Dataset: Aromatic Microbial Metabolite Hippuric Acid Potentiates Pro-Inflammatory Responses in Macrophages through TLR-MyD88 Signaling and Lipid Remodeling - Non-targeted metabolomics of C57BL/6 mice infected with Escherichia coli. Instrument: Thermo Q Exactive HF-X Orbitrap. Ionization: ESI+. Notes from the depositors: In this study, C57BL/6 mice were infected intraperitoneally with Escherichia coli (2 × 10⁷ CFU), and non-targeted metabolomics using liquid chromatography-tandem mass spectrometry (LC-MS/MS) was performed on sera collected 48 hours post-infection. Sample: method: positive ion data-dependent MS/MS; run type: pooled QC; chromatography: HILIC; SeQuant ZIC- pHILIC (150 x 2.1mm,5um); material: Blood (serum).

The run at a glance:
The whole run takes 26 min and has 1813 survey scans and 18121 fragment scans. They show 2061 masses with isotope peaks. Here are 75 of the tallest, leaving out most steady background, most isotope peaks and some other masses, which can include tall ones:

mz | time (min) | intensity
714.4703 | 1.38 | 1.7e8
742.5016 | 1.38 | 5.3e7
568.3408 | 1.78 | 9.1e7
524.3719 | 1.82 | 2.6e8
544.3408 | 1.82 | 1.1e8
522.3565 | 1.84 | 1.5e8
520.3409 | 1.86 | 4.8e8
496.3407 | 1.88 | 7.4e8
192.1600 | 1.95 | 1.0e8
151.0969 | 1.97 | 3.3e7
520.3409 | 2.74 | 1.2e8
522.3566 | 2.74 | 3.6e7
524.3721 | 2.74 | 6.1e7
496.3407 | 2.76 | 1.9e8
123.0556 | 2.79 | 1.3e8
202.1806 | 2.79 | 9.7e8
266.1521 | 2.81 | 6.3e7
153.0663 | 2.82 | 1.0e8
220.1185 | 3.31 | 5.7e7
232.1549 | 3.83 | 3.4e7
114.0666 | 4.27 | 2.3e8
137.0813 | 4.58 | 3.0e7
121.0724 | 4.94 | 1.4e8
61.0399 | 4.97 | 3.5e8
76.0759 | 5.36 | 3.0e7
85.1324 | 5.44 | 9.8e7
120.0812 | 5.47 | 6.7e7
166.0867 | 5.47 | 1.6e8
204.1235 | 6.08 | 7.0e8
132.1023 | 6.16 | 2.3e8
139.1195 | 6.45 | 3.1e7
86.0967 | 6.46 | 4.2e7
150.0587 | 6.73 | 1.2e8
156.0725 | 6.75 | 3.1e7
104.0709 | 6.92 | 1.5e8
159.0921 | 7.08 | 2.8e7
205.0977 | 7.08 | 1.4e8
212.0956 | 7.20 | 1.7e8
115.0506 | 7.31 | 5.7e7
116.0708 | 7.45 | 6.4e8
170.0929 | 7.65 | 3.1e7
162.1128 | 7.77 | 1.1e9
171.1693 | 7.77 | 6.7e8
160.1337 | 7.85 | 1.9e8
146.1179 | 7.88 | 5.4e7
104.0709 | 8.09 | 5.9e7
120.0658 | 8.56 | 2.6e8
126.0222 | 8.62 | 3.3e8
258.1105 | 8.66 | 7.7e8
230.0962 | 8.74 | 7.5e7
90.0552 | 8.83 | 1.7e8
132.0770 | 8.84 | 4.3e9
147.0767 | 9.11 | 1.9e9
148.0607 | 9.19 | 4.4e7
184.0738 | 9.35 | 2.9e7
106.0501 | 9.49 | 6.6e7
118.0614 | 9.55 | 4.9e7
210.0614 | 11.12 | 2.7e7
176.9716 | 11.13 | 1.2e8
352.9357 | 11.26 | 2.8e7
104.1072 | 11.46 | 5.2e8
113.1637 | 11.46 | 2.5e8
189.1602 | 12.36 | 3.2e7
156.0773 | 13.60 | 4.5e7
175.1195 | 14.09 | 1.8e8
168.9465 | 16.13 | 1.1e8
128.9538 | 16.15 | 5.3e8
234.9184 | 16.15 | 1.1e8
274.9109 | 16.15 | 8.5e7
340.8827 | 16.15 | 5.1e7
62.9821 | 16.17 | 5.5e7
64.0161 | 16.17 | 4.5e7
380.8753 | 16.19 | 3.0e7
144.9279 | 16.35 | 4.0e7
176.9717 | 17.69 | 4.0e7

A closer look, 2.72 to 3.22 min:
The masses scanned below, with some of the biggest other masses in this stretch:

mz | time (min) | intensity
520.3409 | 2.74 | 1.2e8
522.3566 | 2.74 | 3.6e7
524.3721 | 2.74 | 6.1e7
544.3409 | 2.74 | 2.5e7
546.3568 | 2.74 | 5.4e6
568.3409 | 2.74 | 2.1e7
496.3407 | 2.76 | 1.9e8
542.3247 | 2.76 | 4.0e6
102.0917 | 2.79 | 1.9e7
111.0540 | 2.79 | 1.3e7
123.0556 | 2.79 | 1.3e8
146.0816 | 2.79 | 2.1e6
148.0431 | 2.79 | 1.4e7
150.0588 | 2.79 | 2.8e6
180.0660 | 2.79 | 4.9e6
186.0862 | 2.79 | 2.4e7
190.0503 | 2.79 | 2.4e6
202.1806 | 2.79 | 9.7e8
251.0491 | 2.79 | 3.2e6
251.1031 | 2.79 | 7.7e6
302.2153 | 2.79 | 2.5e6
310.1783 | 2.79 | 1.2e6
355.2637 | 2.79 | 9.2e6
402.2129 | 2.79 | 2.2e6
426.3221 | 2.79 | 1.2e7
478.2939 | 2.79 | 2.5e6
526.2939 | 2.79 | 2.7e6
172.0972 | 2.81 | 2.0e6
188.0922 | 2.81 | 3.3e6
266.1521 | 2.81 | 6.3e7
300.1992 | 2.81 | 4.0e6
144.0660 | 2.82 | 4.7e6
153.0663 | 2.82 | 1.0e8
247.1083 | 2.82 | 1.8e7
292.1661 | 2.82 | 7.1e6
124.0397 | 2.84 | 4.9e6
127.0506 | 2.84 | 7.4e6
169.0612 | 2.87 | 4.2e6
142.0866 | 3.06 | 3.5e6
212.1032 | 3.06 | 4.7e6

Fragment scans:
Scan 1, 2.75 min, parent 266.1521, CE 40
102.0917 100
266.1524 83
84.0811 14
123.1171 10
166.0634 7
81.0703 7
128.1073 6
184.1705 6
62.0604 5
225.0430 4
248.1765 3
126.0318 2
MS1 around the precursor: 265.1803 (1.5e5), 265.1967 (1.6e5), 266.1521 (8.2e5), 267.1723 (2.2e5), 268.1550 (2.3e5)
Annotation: By mass alone: 128.1073 C7H14NO+, 123.1171 C9H15+, 102.0917 C5H12NO+, 84.0811 C5H10N+, 81.0703 C6H9+. Formula candidates: C11H25NO4P+ 0.16.

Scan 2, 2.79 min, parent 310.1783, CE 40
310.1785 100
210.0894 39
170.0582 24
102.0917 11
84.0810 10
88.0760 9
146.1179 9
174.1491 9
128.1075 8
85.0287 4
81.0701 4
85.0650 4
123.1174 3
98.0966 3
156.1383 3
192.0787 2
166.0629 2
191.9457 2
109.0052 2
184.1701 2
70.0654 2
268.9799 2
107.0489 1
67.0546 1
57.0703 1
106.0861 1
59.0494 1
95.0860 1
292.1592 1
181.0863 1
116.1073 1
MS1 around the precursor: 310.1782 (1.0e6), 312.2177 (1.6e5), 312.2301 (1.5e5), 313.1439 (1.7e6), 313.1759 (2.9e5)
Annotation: Formula candidates: C13H29NO5P+ 0.53. If C13H29NO5P+: peaks explained: 210.0894 C7H17NO4P+, 192.0787 C7H15NO3P+, 184.1701 C11H22NO+, 174.1491 C9H20NO2+, 170.0582 C4H13NO4P+, 166.0629 C5H13NO3P+, 156.1383 C9H18NO+, 146.1179 C7H16NO2+, 128.1075 C7H14NO+, 123.1174 C9H15+, 109.0052 C2H6O3P+, 102.0917 C5H12NO+, 98.0966 C6H12N+, 88.0760 C4H10NO+, 85.0650 C5H9O+, 85.0287 C4H5O2+, 84.0810 C5H10N+, 81.0701 C6H9+.

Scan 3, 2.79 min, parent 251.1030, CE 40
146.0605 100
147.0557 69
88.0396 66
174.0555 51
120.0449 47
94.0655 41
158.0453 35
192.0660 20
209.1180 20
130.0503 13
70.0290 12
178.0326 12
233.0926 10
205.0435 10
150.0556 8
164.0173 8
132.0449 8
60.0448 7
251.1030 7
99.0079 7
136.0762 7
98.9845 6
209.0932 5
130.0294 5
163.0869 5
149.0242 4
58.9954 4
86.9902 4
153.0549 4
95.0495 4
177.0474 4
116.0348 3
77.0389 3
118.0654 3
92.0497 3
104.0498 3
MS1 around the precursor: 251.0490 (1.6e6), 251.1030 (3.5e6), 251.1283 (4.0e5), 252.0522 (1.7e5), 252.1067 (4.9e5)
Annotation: Level 3: C12H14N2O4 | [M+H]+ | CC(=O)NC(CC(=O)c1ccccc1N)C(=O)O or isomer.
Peaks:
  60.0448 = C2H6NO+
  70.0290 = C3H4NO+
  88.0396 = C3H6NO2+
  94.0655 = C6H8N+
  95.0495 = C6H7O+
  99.0079 = C4H3O3+
  104.0498 = C7H6N+
  116.0348 = C4H6NO3+
  120.0449 = C7H6NO+
  130.0503 = C5H8NO3+
  132.0449 = C8H6NO+
  136.0762 = C8H10NO+
  146.0605 = C9H8NO+
  150.0556 = C8H8NO2+
  158.0453 = C6H8NO4+ loss of C6H7N
  163.0869 = C9H11N2O+ loss of C3H4O3
  174.0555 = C10H8NO2+ loss of C2H7NO2
  192.0660 = C10H10NO3+ loss of C2H5NO
  209.0932 = C10H13N2O3+ loss of C2H2O
  233.0926 = C12H13N2O3+ loss of H2O
  251.1030 = precursor

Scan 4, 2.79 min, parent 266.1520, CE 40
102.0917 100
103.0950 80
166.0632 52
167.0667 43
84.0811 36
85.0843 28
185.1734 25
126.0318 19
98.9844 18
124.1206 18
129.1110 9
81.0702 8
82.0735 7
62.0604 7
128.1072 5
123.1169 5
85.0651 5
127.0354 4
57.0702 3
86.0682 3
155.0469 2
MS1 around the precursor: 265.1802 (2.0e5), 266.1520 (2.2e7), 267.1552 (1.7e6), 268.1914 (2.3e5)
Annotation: By mass alone: 128.1072 C7H14NO+, 123.1169 C9H15+, 102.0917 C5H12NO+, 84.0811 C5H10N+, 81.0702 C6H9+, 62.0604 C2H8NO+.

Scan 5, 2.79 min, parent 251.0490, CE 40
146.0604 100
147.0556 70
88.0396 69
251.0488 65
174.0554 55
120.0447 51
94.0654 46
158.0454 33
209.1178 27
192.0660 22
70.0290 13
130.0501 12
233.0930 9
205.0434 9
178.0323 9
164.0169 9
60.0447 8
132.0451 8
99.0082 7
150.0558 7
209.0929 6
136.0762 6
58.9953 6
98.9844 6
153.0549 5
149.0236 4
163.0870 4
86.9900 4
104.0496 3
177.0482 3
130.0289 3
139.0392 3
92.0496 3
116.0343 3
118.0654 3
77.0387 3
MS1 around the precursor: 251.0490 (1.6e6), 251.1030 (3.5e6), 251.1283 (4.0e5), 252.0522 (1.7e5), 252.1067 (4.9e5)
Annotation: Formula candidates: C11H11N2O3S+ 0.94. Top candidate: [M+H]+ of C11H10N2O3S. If C11H11N2O3S+: assigned product ions: 205.0434 C10H9N2OS+, 192.0660 C10H10NO3+, 178.0323 C9H8NOS+, 174.0554 C10H8NO2+, 164.0169 C8H6NOS+, 163.0870 C9H11N2O+, 153.0549 C8H9O3+, 150.0558 C8H8NO2+, 149.0236 C8H5O3+, 147.0556 C8H7N2O+, 146.0604 C9H8NO+, 136.0762 C8H10NO+, 132.0451 C8H6NO+, 130.0501 C5H8NO3+, 120.0447 C7H6NO+, 99.0082 C4H3O3+, 94.0654 C6H8N+, 88.0396 C3H6NO2+, 86.9900 C3H3OS+, 70.0290 C3H4NO+, 60.0447 C2H6NO+, 58.9953 C2H3S+. The spectrum may be mixed.

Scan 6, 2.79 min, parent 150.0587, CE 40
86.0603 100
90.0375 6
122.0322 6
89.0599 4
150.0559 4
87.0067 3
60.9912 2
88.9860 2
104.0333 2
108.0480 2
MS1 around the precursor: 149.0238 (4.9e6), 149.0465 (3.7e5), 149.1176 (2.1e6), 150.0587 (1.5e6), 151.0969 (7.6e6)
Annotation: Ion C5H12NO2S+, likely [M+H]+ of C5H11NO2S; structure open. (p = 0.97).
Peaks:
  86.0603 = C4H8NO+ loss of CH4OS
  89.0599 = C4H9O2+ loss of CH3NS
  90.0375 = C3H8NS+ loss of C2H4O2

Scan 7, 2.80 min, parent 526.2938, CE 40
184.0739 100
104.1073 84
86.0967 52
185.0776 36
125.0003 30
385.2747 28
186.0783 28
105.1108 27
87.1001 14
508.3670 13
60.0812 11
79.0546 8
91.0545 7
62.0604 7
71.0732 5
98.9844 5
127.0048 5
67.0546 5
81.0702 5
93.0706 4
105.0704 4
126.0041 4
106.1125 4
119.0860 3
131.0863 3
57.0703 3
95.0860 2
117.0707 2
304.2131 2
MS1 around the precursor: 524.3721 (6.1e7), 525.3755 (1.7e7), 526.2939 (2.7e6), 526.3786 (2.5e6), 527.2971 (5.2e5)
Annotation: Composition C27H45NO7P+; not identified further. (p = 0.96). Class: Glycerophospholipids.
Peaks:
  60.0812 = C3H10N+
  62.0604 = C2H8NO+
  67.0546 = C5H7+
  79.0546 = C6H7+
  81.0702 = C6H9+
  86.0967 = C5H12N+
  91.0545 = C7H7+
  93.0706 = C7H9+
  98.9844 = H4O4P+
  104.1073 = C5H14NO+
  125.0003 = C2H6O4P+
  184.0739 = C5H15NO4P+
  385.2747 = C25H37O3+

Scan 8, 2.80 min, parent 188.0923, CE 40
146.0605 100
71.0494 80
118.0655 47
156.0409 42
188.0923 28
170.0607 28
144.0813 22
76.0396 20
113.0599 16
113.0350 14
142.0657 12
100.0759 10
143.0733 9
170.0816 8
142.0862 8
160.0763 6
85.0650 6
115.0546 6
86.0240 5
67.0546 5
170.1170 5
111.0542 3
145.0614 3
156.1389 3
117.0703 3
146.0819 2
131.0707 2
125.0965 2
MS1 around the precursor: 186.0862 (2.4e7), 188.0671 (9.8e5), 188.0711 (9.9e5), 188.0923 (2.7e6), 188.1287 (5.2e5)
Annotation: Best ion formula, uncertain: C8H14NO4+. The spectrum may be mixed.

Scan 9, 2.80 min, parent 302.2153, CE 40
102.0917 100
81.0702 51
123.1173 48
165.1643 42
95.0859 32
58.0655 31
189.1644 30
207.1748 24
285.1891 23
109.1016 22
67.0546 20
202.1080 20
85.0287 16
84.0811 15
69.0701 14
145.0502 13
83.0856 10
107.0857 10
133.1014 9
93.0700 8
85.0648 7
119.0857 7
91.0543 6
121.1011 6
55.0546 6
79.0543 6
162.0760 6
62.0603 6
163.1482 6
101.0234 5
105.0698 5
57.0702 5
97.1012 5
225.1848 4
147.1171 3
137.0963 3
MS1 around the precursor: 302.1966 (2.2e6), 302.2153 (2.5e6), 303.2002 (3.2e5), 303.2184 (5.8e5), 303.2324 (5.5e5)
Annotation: Formula C16H31NO2S ([M+H]+), rings plus double bonds: 2. No structure assigned.
Peaks:
  55.0546 = C4H7+
  57.0702 = C4H9+
  58.0655 = C3H8N+
  62.0603 = C2H8NO+
  67.0546 = C5H7+
  69.0701 = C5H9+
  79.0543 = C6H7+
  81.0702 = C6H9+
  83.0856 = C6H11+
  84.0811 = C5H10N+
  85.0287 = C4H5O2+
  85.0648 = C5H9O+
  91.0543 = C7H7+
  93.0700 = C7H9+
  95.0859 = C7H11+
  97.1012 = C7H13+
  102.0917 = C5H12NO+
  105.0698 = C8H9+
  107.0857 = C8H11+
  109.1016 = C8H13+
  119.0857 = C9H11+
  121.1011 = C9H13+
  123.1173 = C9H15+
  133.1014 = C10H13+
  163.1482 = C12H19+
  165.1643 = C12H21+
  189.1644 = C14H21+
  207.1748 = C14H23O+
  285.1891 = C16H29O2S+ loss of NH3

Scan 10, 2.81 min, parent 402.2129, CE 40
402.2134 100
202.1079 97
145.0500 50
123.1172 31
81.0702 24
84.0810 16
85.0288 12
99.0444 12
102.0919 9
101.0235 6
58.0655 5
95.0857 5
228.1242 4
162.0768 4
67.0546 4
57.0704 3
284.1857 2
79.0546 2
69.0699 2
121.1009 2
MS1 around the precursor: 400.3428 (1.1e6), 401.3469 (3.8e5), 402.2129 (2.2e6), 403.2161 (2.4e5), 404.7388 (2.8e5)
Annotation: Composition C19H32NO8+; not identified further. (p = 0.98). Class: Carboxylic acids and derivatives.
Peaks:
  58.0655 = C3H8N+
  81.0702 = C6H9+
  84.0810 = C5H10N+
  85.0288 = C4H5O2+
  95.0857 = C7H11+
  99.0444 = C5H7O2+
  101.0235 = C4H5O3+
  102.0919 = C5H12NO+
  123.1172 = C9H15+
  145.0500 = C6H9O4+
  202.1079 = C9H16NO4+
  228.1242 = C11H18NO4+
  402.2134 = precursor

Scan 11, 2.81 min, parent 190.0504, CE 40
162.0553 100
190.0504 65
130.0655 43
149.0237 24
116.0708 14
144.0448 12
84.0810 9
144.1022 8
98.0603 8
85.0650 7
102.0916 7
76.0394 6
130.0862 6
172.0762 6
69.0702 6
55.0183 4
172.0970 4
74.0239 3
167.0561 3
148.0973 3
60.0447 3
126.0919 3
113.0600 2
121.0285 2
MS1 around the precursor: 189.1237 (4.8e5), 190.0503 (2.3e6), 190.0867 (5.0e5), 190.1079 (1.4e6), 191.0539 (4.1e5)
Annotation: Ion C10H8NO3+, likely [M+H]+ of C10H7NO3; structure open. (p = 0.82).
Peaks:
  144.0448 = C9H6NO+ loss of CH2O2
  149.0237 = C8H5O3+ loss of C2H3N
  162.0553 = C9H8NO2+ loss of CO
  190.0504 = precursor
Possible structures for C10H7NO3 [M+H]+ (probability):
  8-hydroxy-2-quinolinecarboxylic acid, O=C(O)c1ccc2cccc(O)c2n1 (0.08)
  oxepino[4,5-b]pyridine-3-carboxylic acid, O=C(O)c1cnc2c(c1)C=COC=C2 (0.04)
  none of these (0.88)

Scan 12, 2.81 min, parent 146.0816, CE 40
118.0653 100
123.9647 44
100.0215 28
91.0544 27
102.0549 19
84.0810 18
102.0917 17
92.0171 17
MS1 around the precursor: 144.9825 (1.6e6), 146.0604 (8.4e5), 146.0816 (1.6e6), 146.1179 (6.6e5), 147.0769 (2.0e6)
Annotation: Best ion formula, uncertain: C6H12NO3+. The spectrum may be mixed.

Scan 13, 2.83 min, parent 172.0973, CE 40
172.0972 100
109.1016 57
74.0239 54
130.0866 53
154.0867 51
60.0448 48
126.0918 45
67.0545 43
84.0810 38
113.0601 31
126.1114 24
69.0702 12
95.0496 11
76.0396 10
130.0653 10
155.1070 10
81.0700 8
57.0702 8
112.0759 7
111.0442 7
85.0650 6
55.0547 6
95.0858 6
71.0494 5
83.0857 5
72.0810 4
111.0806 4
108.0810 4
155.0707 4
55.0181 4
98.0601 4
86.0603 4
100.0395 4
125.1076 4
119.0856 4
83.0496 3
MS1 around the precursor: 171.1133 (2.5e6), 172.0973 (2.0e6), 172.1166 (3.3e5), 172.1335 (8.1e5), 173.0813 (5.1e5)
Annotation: Ion C8H14NO3+, likely [M+H]+ of C8H13NO3; structure open. (p = 0.84).
Peaks:
  55.0181 = C3H3O+
  55.0547 = C4H7+
  57.0702 = C4H9+
  60.0448 = C2H6NO+
  67.0545 = C5H7+
  69.0702 = C5H9+
  71.0494 = C4H7O+
  72.0810 = C4H10N+
  74.0239 = C2H4NO2+ loss of C6H10O
  76.0396 = C2H6NO2+ loss of C6H8O
  81.0700 = C6H9+ loss of C2H5NO3
  83.0496 = C5H7O+ loss of C3H7NO2
  83.0857 = C6H11+ loss of C2H3NO3
  84.0810 = C5H10N+ loss of C3H4O3
  85.0650 = C5H9O+ loss of C3H5NO2
  86.0603 = C4H8NO+ loss of C4H6O2
  95.0496 = C6H7O+ loss of C2H7NO2
  95.0858 = C7H11+ loss of CH3NO3
  98.0601 = C5H8NO+ loss of C3H6O2
  100.0395 = C4H6NO2+ loss of C4H8O
  108.0810 = C7H10N+ loss of CH2O2 + H2O
  111.0442 = C6H7O2+ loss of C2H7NO
  111.0806 = C7H11O+ loss of CH3NO2
  112.0759 = C6H10NO+ loss of C2H4O2
  113.0601 = C6H9O2+ loss of C2H5NO
  126.0918 = C7H12NO+ loss of CH2O2
  130.0866 = C6H12NO2+ loss of C2H2O
  154.0867 = C8H12NO2+ loss of H2O
  155.0707 = C8H11O3+ loss of NH3
  172.0972 = precursor

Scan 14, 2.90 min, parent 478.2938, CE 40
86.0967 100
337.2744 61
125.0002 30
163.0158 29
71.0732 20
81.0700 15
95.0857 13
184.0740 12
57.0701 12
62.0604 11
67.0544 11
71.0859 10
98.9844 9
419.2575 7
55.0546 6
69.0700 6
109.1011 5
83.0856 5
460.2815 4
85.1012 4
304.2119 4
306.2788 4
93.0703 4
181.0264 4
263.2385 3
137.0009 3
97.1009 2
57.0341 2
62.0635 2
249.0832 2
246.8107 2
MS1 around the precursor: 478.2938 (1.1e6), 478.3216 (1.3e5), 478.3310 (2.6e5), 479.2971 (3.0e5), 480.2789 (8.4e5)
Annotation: Best ion formula, uncertain: C23H45NO7P+. (p = 0.77). Class: Glycerophospholipids.
Peaks:
  55.0546 = C4H7+
  57.0701 = C4H9+
  62.0604 = C2H8NO+
  67.0544 = C5H7+
  69.0700 = C5H9+
  71.0859 = C5H11+
  81.0700 = C6H9+
  83.0856 = C6H11+
  85.1012 = C6H13+
  86.0967 = C5H12N+
  95.0857 = C7H11+
  98.9844 = H4O4P+
  109.1011 = C8H13+
  125.0002 = C2H6O4P+
  163.0158 = C5H8O4P+
  184.0740 = C5H15NO4P+
  306.2788 = C20H36NO+
  337.2744 = C21H37O3+
  419.2575 = C21H40O6P+ loss of C2H5NO

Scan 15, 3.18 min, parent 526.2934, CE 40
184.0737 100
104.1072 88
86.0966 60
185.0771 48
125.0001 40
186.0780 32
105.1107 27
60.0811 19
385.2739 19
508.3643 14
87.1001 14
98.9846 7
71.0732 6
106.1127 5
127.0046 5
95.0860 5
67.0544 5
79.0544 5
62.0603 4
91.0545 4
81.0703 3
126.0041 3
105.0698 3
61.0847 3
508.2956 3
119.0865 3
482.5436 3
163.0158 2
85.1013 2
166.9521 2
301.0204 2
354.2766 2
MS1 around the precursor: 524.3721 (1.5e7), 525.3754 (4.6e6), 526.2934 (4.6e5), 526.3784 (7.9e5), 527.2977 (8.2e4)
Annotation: By mass alone: 104.1072 C5H14NO+, 95.0860 C7H11+, 86.0966 C5H12N+, 60.0811 C3H10N+. The spectrum may be mixed.

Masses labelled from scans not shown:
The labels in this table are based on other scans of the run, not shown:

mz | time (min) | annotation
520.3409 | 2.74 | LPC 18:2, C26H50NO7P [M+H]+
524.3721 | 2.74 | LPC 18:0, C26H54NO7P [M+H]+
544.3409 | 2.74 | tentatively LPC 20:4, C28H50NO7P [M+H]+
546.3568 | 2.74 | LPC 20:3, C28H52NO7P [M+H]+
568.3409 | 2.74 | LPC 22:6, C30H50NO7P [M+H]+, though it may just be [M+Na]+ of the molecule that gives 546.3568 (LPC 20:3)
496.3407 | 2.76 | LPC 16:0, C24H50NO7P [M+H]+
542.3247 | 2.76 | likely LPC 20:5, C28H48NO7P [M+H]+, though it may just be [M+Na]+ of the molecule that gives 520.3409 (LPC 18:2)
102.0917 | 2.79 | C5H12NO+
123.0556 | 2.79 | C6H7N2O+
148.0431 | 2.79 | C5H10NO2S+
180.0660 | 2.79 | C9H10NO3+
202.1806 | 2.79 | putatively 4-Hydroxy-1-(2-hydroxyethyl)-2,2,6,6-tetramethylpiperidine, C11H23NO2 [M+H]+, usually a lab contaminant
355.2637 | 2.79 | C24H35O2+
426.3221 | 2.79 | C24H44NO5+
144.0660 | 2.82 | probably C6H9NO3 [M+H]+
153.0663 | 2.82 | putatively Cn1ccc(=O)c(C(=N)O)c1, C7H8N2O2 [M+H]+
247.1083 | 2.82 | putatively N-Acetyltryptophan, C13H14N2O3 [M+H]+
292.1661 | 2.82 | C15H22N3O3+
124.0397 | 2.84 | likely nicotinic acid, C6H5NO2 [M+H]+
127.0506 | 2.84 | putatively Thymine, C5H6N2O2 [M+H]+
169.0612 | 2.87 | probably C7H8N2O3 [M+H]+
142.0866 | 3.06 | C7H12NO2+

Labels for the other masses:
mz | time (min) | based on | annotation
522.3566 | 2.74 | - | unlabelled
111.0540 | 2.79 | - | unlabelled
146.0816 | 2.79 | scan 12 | tentatively C6H12NO3+ (the spectrum may be mixed)
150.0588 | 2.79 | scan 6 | probably C5H11NO2S [M+H]+
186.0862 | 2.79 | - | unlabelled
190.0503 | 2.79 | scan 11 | probably C10H7NO3 [M+H]+
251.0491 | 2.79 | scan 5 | unlabelled
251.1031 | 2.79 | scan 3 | tentatively CC(=O)NC(CC(=O)c1ccccc1N)C(=O)O or an isomer, C12H14N2O4 [M+H]+
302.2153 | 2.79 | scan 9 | probably C16H31NO2S [M+H]+
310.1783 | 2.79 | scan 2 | unlabelled
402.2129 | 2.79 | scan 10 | C19H32NO8+
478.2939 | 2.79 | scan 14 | tentatively C23H45NO7P+
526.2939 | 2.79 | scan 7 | C27H45NO7P+
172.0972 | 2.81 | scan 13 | probably C8H13NO3 [M+H]+
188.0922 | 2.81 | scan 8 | tentatively C8H14NO4+ (the spectrum may be mixed)
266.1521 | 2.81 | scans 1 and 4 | unlabelled
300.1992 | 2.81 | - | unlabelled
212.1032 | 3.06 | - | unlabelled